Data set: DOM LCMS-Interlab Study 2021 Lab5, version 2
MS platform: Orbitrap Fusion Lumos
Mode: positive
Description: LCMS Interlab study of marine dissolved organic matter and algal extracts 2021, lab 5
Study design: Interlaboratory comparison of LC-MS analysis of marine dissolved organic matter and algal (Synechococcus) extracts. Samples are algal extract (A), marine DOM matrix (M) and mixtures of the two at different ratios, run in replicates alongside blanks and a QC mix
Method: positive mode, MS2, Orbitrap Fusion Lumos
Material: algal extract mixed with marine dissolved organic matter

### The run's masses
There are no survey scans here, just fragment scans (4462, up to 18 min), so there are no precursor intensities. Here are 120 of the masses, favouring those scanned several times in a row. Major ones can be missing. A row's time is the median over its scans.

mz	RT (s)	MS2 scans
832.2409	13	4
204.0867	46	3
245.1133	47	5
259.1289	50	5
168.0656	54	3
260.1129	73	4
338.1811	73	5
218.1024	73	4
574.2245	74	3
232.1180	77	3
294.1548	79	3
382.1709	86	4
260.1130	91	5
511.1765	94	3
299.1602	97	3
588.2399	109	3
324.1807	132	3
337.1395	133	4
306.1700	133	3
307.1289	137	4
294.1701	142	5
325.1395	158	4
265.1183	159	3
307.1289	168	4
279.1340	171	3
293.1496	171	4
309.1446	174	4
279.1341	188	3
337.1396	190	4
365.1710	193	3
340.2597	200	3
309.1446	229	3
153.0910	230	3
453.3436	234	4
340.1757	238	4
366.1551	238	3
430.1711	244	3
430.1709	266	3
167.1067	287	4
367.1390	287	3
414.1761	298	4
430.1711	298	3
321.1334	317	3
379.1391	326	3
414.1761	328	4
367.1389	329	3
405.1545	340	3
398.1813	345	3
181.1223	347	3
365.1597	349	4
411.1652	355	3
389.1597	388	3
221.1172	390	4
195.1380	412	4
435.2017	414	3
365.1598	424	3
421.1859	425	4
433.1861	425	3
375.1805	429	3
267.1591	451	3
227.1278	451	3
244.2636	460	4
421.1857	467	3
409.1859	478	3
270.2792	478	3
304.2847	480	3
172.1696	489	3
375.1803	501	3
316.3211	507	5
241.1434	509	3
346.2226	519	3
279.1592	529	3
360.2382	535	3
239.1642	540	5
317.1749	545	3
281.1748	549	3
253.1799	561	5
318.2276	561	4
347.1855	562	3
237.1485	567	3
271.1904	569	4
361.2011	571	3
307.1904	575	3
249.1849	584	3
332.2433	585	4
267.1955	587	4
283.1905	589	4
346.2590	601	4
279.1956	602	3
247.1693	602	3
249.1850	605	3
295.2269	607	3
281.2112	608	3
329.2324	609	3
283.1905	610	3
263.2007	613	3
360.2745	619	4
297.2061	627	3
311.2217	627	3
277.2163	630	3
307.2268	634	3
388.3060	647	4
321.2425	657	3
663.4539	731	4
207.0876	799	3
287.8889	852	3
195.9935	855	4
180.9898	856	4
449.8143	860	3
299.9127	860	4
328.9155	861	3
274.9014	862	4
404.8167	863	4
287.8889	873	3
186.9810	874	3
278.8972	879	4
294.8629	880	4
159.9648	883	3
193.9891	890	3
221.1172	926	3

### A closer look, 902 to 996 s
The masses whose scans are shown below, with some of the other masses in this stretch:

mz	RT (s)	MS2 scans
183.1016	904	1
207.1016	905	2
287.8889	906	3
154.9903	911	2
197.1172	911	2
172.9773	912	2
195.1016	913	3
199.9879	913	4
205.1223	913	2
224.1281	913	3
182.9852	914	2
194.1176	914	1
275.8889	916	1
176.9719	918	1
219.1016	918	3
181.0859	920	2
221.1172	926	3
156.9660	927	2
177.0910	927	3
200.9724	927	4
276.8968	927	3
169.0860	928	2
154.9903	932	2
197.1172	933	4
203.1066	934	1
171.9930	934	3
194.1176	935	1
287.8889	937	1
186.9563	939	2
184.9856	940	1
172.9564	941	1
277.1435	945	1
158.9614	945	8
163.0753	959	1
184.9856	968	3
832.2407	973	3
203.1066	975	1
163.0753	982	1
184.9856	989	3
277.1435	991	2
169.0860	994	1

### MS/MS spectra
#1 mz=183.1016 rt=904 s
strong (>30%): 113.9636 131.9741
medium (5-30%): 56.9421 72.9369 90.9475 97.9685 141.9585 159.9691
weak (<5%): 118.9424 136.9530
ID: Likely inorganic or metal-containing ion. (p = 0.80)

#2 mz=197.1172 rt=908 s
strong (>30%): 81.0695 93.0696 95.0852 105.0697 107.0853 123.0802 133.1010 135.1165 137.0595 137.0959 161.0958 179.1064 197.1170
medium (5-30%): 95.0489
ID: Tentatively Loliolide, CC1(C)CC(O)CC2(C)OC(=O)C=C12 (C11H16O3, [M+H]+). (p = 0.65).
Possible structures for C11H16O3 [M+H]+ (probability):
- 65% Loliolide, CC1(C)CC(O)CC2(C)OC(=O)C=C12
- 35% something else
Assigned peaks:
- 81.0695 = C6H9+ (C5H8O3 lost)
- 93.0696 = C7H9+ (C4H8O3 lost)
- 95.0489 = C6H7O+ (C5H10O2 lost)
- 95.0852 = C7H11+ (C4H6O3 lost)
- 105.0697 = C8H9+ (C3H8O3 lost)
- 107.0853 = C8H11+ (C3H6O3 lost)
- 123.0802 = C8H11O+ (C3H6O2 lost)
- 133.1010 = C10H13+ (CH2O2 + H2O lost)
- 135.1165 = C10H15+ (CH2O3 lost)
- 137.0595 = C8H9O2+ (C3H8O lost)
- 137.0959 = C9H13O+ (C2H4O2 lost)
- 161.0958 = C11H13O+ (2 H2O lost)
- 179.1064 = C11H15O2+ (H2O lost)
- 197.1170 = precursor

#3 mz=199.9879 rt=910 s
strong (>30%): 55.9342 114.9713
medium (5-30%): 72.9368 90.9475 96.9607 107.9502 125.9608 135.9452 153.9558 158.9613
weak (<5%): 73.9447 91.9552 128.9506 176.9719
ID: Likely inorganic or metal-containing ion. (p = 0.80)

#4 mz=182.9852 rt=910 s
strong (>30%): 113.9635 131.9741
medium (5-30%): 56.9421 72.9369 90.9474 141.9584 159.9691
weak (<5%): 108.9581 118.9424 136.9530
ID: Likely inorganic or metal-containing ion. (p = 0.80)

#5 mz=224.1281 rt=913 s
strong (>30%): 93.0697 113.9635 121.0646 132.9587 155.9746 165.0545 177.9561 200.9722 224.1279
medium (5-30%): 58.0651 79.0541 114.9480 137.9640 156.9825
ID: Tentative composition C12H18NO3+. Some main peaks are unassigned, so the spectrum may be mixed.

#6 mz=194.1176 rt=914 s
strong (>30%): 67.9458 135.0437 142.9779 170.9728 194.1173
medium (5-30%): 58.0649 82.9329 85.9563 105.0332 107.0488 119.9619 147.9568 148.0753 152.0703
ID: C11H16NO2+; most likely C11H15NO2 as [M+H]+. No structure assigned.

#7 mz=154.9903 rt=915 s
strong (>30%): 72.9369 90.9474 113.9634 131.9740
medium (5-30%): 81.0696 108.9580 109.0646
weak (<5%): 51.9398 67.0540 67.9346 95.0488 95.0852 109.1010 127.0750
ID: Likely inorganic or metal-containing ion. (p = 0.80)

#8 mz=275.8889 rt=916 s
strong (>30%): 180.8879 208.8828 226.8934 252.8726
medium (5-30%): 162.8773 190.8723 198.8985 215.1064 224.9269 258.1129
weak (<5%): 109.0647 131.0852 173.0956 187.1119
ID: Likely inorganic or metal-containing ion. (p = 0.80)

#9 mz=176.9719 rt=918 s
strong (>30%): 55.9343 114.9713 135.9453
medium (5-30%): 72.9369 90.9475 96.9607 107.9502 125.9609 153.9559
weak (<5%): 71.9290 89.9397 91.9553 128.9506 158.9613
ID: Likely inorganic or metal-containing ion. (p = 0.80)

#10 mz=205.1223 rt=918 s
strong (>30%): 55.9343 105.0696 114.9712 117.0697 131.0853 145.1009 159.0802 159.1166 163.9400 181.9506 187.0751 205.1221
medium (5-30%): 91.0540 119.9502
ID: Composition C13H17O2+; not identified further. (p = 0.97).
Assigned peaks:
- 91.0540 = C7H7+ (C6H10O2 lost)
- 105.0696 = C8H9+ (C5H8O2 lost)
- 117.0697 = C9H9+ (C4H8O2 lost)
- 131.0853 = C10H11+ (C3H6O2 lost)
- 145.1009 = C11H13+ (C2H4O2 lost)
- 159.0802 = C11H11O+ (C2H6O lost)
- 159.1166 = C12H15+ (CH2O2 lost)
- 205.1221 = precursor

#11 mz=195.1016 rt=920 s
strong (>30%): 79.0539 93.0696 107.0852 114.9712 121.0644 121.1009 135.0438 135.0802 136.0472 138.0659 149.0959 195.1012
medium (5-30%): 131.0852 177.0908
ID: C11H15O3+; most likely C11H14O3 as [M+H]+. No structure assigned. (p = 0.87).
Assigned peaks:
- 79.0539 = C6H7+ (C5H8O3 lost)
- 93.0696 = C7H9+ (C4H6O3 lost)
- 107.0852 = C8H11+ (C3H4O3 lost)
- 121.0644 = C8H9O+ (C3H6O2 lost)
- 121.1009 = C9H13+ (C2H2O3 lost)
- 131.0852 = C10H11+ (CH2O2 + H2O lost)
- 135.0438 = C8H7O2+ (C3H8O lost)
- 135.0802 = C9H11O+ (C2H4O2 lost)
- 149.0959 = C10H13O+ (CH2O2 lost)
- 177.0908 = C11H13O2+ (H2O lost)
- 195.1012 = precursor

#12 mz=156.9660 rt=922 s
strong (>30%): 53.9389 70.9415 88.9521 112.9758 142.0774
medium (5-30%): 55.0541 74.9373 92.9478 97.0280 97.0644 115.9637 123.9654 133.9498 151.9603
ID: Losses from the precursor: CO2 to 112.9758.

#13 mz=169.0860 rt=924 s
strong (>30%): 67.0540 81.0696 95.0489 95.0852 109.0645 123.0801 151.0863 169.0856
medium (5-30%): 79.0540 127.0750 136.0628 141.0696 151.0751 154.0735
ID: Tentative composition C9H13O3+. The call may need more than this one scan. (p = 0.84).
Assigned peaks:
- 67.0540 = C5H7+ (C4H6O3 lost)
- 79.0540 = C6H7+ (C3H6O3 lost)
- 81.0696 = C6H9+ (C3H4O3 lost)
- 95.0489 = C6H7O+ (C3H6O2 lost)
- 95.0852 = C7H11+ (C2H2O3 lost)
- 109.0645 = C7H9O+ (C2H4O2 lost)
- 123.0801 = C8H11O+ (CH2O2 lost)
- 127.0750 = C7H11O2+ (C2H2O lost)
- 151.0751 = C9H11O2+ (H2O lost)
- 169.0856 = precursor

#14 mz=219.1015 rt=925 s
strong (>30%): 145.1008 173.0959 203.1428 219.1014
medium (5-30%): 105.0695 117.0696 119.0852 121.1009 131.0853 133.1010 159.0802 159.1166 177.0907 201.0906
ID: Composition C13H15O3+; not identified further. (p = 1.00).
Assigned peaks:
- 105.0695 = C8H9+ (C5H6O3 lost)
- 117.0696 = C9H9+ (C4H6O3 lost)
- 119.0852 = C9H11+ (C4H4O3 lost)
- 121.1009 = C9H13+ (C4H2O3 lost)
- 131.0853 = C10H11+ (C3H4O3 lost)
- 133.1010 = C10H13+ (C3H2O3 lost)
- 145.1008 = C11H13+ (C2H2O3 lost)
- 159.0802 = C11H11O+ (C2H4O2 lost)
- 173.0959 = C12H13O+ (CH2O2 lost)
- 177.0907 = C11H13O2+ (C2H2O lost)
- 201.0906 = C13H13O2+ (H2O lost)
- 219.1014 = precursor

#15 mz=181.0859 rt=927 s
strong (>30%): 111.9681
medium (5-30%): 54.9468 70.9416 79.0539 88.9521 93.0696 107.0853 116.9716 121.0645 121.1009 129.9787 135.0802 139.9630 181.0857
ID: Tentative composition C10H13O3+. Some main peaks are unassigned, so the spectrum may be mixed.

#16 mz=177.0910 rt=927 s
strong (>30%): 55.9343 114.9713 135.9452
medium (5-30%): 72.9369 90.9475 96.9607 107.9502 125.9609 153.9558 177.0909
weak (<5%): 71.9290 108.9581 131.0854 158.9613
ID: Composition C11H13O2+; not identified further. Another ion of the same compound would help confirm this. Some main peaks are unassigned, so the spectrum may be mixed.

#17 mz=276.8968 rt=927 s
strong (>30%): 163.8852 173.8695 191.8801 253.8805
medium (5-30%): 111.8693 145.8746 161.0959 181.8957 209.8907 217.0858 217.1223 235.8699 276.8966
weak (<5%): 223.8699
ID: Likely metal adduct ion. (p = 0.58)

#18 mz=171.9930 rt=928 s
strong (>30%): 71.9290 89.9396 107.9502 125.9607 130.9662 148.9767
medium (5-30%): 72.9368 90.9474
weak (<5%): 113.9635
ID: Likely inorganic or metal-containing ion. (p = 0.80)

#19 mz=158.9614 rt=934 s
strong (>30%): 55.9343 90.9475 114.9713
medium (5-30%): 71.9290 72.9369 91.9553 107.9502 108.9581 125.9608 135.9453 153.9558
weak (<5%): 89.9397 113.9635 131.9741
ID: Likely salt cluster ion. (p = 0.80)

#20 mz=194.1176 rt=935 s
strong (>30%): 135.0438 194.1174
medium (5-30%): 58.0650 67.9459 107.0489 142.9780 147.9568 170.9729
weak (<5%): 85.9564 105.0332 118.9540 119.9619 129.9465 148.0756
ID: [M]+ of C11H16NO2; a weak lead is (4-carboxyphenyl)methyl-trimethylazanium, C[N+](C)(C)Cc1ccc(C(=O)O)cc1 or something close to it. (p = 0.51).
Possible structures for C11H16NO2 [M]+ (probability):
- 32% (4-carboxyphenyl)methyl-trimethylazanium, C[N+](C)(C)Cc1ccc(C(=O)O)cc1
- 6% (3-carboxyphenyl)methyl-trimethylazanium, C[N+](C)(C)Cc1cccc(C(=O)O)c1
- 62% something else
Assigned peaks:
- 58.0650 = C3H8N+ (C8H8O2 lost)
- 105.0332 = C7H5O+ (C4H11NO lost)
- 107.0489 = C7H7O+ (C4H9NO lost)
- 135.0438 = C8H7O2+ (C3H9N lost)
- 194.1174 = precursor

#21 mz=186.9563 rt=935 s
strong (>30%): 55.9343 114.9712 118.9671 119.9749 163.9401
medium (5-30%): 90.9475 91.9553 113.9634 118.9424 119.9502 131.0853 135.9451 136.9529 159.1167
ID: Likely inorganic or metal-containing ion. (p = 0.80)

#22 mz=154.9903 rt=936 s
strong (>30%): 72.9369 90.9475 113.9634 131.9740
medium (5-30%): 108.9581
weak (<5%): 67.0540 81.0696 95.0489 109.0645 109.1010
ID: Likely inorganic or metal-containing ion. (p = 0.80)

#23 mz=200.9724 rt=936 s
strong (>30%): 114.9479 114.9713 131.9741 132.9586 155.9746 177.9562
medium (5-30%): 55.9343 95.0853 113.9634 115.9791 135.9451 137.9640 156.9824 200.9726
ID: Likely inorganic or metal-containing ion. (p = 0.80)

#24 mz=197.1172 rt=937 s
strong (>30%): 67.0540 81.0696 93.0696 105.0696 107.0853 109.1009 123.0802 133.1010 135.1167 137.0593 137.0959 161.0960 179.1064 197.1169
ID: Tentatively Loliolide, CC1(C)CC(O)CC2(C)OC(=O)C=C12 (C11H16O3, [M+H]+). (p = 0.65).
Possible structures for C11H16O3 [M+H]+ (probability):
- 65% Loliolide, CC1(C)CC(O)CC2(C)OC(=O)C=C12
- 35% something else
Assigned peaks:
- 67.0540 = C5H7+ (C6H10O3 lost)
- 81.0696 = C6H9+ (C5H8O3 lost)
- 93.0696 = C7H9+ (C4H8O3 lost)
- 105.0696 = C8H9+ (C3H8O3 lost)
- 107.0853 = C8H11+ (C3H6O3 lost)
- 109.1009 = C8H13+ (C3H4O3 lost)
- 123.0802 = C8H11O+ (C3H6O2 lost)
- 133.1010 = C10H13+ (CH2O2 + H2O lost)
- 135.1167 = C10H15+ (CH2O3 lost)
- 137.0593 = C8H9O2+ (C3H8O lost)
- 137.0959 = C9H13O+ (C2H4O2 lost)
- 161.0960 = C11H13O+ (2 H2O lost)
- 179.1064 = C11H15O2+ (H2O lost)
- 197.1169 = precursor

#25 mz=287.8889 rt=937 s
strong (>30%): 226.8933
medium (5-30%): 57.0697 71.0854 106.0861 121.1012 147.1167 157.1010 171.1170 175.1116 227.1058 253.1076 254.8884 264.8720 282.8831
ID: Likely inorganic or metal-containing ion. This scan alone may not settle the call. (p = 0.78)

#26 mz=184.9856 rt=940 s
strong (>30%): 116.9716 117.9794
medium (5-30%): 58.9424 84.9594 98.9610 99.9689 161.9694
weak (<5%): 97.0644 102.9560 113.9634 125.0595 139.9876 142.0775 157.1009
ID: Likely inorganic or metal-containing ion. (p = 0.80)

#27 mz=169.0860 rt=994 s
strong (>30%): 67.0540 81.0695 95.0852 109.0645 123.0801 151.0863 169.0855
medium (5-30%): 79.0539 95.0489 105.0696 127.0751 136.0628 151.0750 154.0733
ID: C9H13O3+; most likely C9H12O3 as [M+H]+. No structure assigned. This scan alone may not settle the call. (p = 0.79).
Possible structures for C9H12O3 [M+H]+ (probability):
- 14% Epoxyoxophorone, CC1(C)CC(=O)C2OC2(C)C1=O
- 5% 8-oxaspiro[4.5]decane-7,9-dione, O=C1CC2(CCCC2)CC(=O)O1
- 3% 3-[(E)-pent-3-en-2-yl]oxolane-2,5-dione, CC=CC(C)C1CC(=O)OC1=O
- 3% 4-(2-methylcyclopropyl)oxane-2,6-dione, CC1CC1C1CC(=O)OC(=O)C1
- 3% 4-cyclobutyloxane-2,6-dione, O=C1CC(C2CCC2)CC(=O)O1
- 72% something else
Assigned peaks:
- 67.0540 = C5H7+ (C4H6O3 lost)
- 79.0539 = C6H7+ (C3H6O3 lost)
- 81.0695 = C6H9+ (C3H4O3 lost)
- 95.0489 = C6H7O+ (C3H6O2 lost)
- 95.0852 = C7H11+ (C2H2O3 lost)
- 105.0696 = C8H9+ (CH2O2 + H2O lost)
- 109.0645 = C7H9O+ (C2H4O2 lost)
- 123.0801 = C8H11O+ (CH2O2 lost)
- 127.0751 = C7H11O2+ (C2H2O lost)
- 151.0750 = C9H11O2+ (H2O lost)
- 169.0855 = precursor

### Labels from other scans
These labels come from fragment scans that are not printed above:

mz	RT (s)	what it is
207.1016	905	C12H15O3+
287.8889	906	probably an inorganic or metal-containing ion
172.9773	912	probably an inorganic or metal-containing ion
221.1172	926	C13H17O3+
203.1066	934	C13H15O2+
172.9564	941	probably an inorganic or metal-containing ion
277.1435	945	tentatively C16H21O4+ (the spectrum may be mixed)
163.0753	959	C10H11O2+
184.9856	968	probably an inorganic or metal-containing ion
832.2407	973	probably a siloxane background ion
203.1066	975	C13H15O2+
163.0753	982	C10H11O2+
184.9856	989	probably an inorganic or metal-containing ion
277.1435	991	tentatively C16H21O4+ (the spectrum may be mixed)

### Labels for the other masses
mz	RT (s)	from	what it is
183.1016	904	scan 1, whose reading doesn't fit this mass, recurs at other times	unknown (perhaps background, or a peak's tail)
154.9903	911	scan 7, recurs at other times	probably an inorganic or metal-containing ion (perhaps background, or a peak's tail)
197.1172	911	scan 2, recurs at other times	tentatively Loliolide, C11H16O3 [M+H]+ (perhaps background, or a peak's tail)
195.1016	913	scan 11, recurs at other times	probably C11H14O3 [M+H]+ (perhaps background, or a peak's tail)
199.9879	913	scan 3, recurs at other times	probably an inorganic or metal-containing ion (perhaps background, or a peak's tail)
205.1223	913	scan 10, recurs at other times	C13H17O2+ (perhaps background, or a peak's tail)
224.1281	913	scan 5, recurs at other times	tentatively C12H18NO3+ (the spectrum may be mixed) (perhaps background, or a peak's tail)
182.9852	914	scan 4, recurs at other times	probably an inorganic or metal-containing ion (perhaps background, or a peak's tail)
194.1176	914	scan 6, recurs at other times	probably C11H15NO2 [M+H]+ (perhaps background, or a peak's tail)
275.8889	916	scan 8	probably an inorganic or metal-containing ion
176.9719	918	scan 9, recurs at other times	probably an inorganic or metal-containing ion (perhaps background, or a peak's tail)
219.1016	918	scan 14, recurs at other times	C13H15O3+ (perhaps background, or a peak's tail)
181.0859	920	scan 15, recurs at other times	tentatively C10H13O3+ (the spectrum may be mixed) (perhaps background, or a peak's tail)
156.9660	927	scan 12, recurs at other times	unknown (perhaps background, or a peak's tail)
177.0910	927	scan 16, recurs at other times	probably C11H13O2+ (the spectrum may be mixed) (perhaps background, or a peak's tail)
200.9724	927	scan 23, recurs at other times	probably an inorganic or metal-containing ion (perhaps background, or a peak's tail)
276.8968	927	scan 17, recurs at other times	probably a metal adduct ion (perhaps background, or a peak's tail)
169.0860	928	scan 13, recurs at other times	tentatively C9H13O3+ (perhaps background, or a peak's tail)
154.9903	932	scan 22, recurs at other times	probably an inorganic or metal-containing ion (perhaps background, or a peak's tail)
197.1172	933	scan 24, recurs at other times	tentatively Loliolide, C11H16O3 [M+H]+ (perhaps background, or a peak's tail)
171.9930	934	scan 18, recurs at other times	probably an inorganic or metal-containing ion (perhaps background, or a peak's tail)
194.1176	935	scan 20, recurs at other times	tentatively (4-carboxyphenyl)methyl-trimethylazanium or an isomer, C11H16NO2 [M]+, usually a lab contaminant (perhaps background, or a peak's tail)
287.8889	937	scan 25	probably an inorganic or metal-containing ion
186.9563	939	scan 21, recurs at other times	probably an inorganic or metal-containing ion (perhaps background, or a peak's tail)
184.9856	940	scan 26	probably an inorganic or metal-containing ion
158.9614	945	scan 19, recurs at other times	probably a salt cluster ion (perhaps background, or a peak's tail)
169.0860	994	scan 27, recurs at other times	probably C9H12O3 [M+H]+ (perhaps background, or a peak's tail)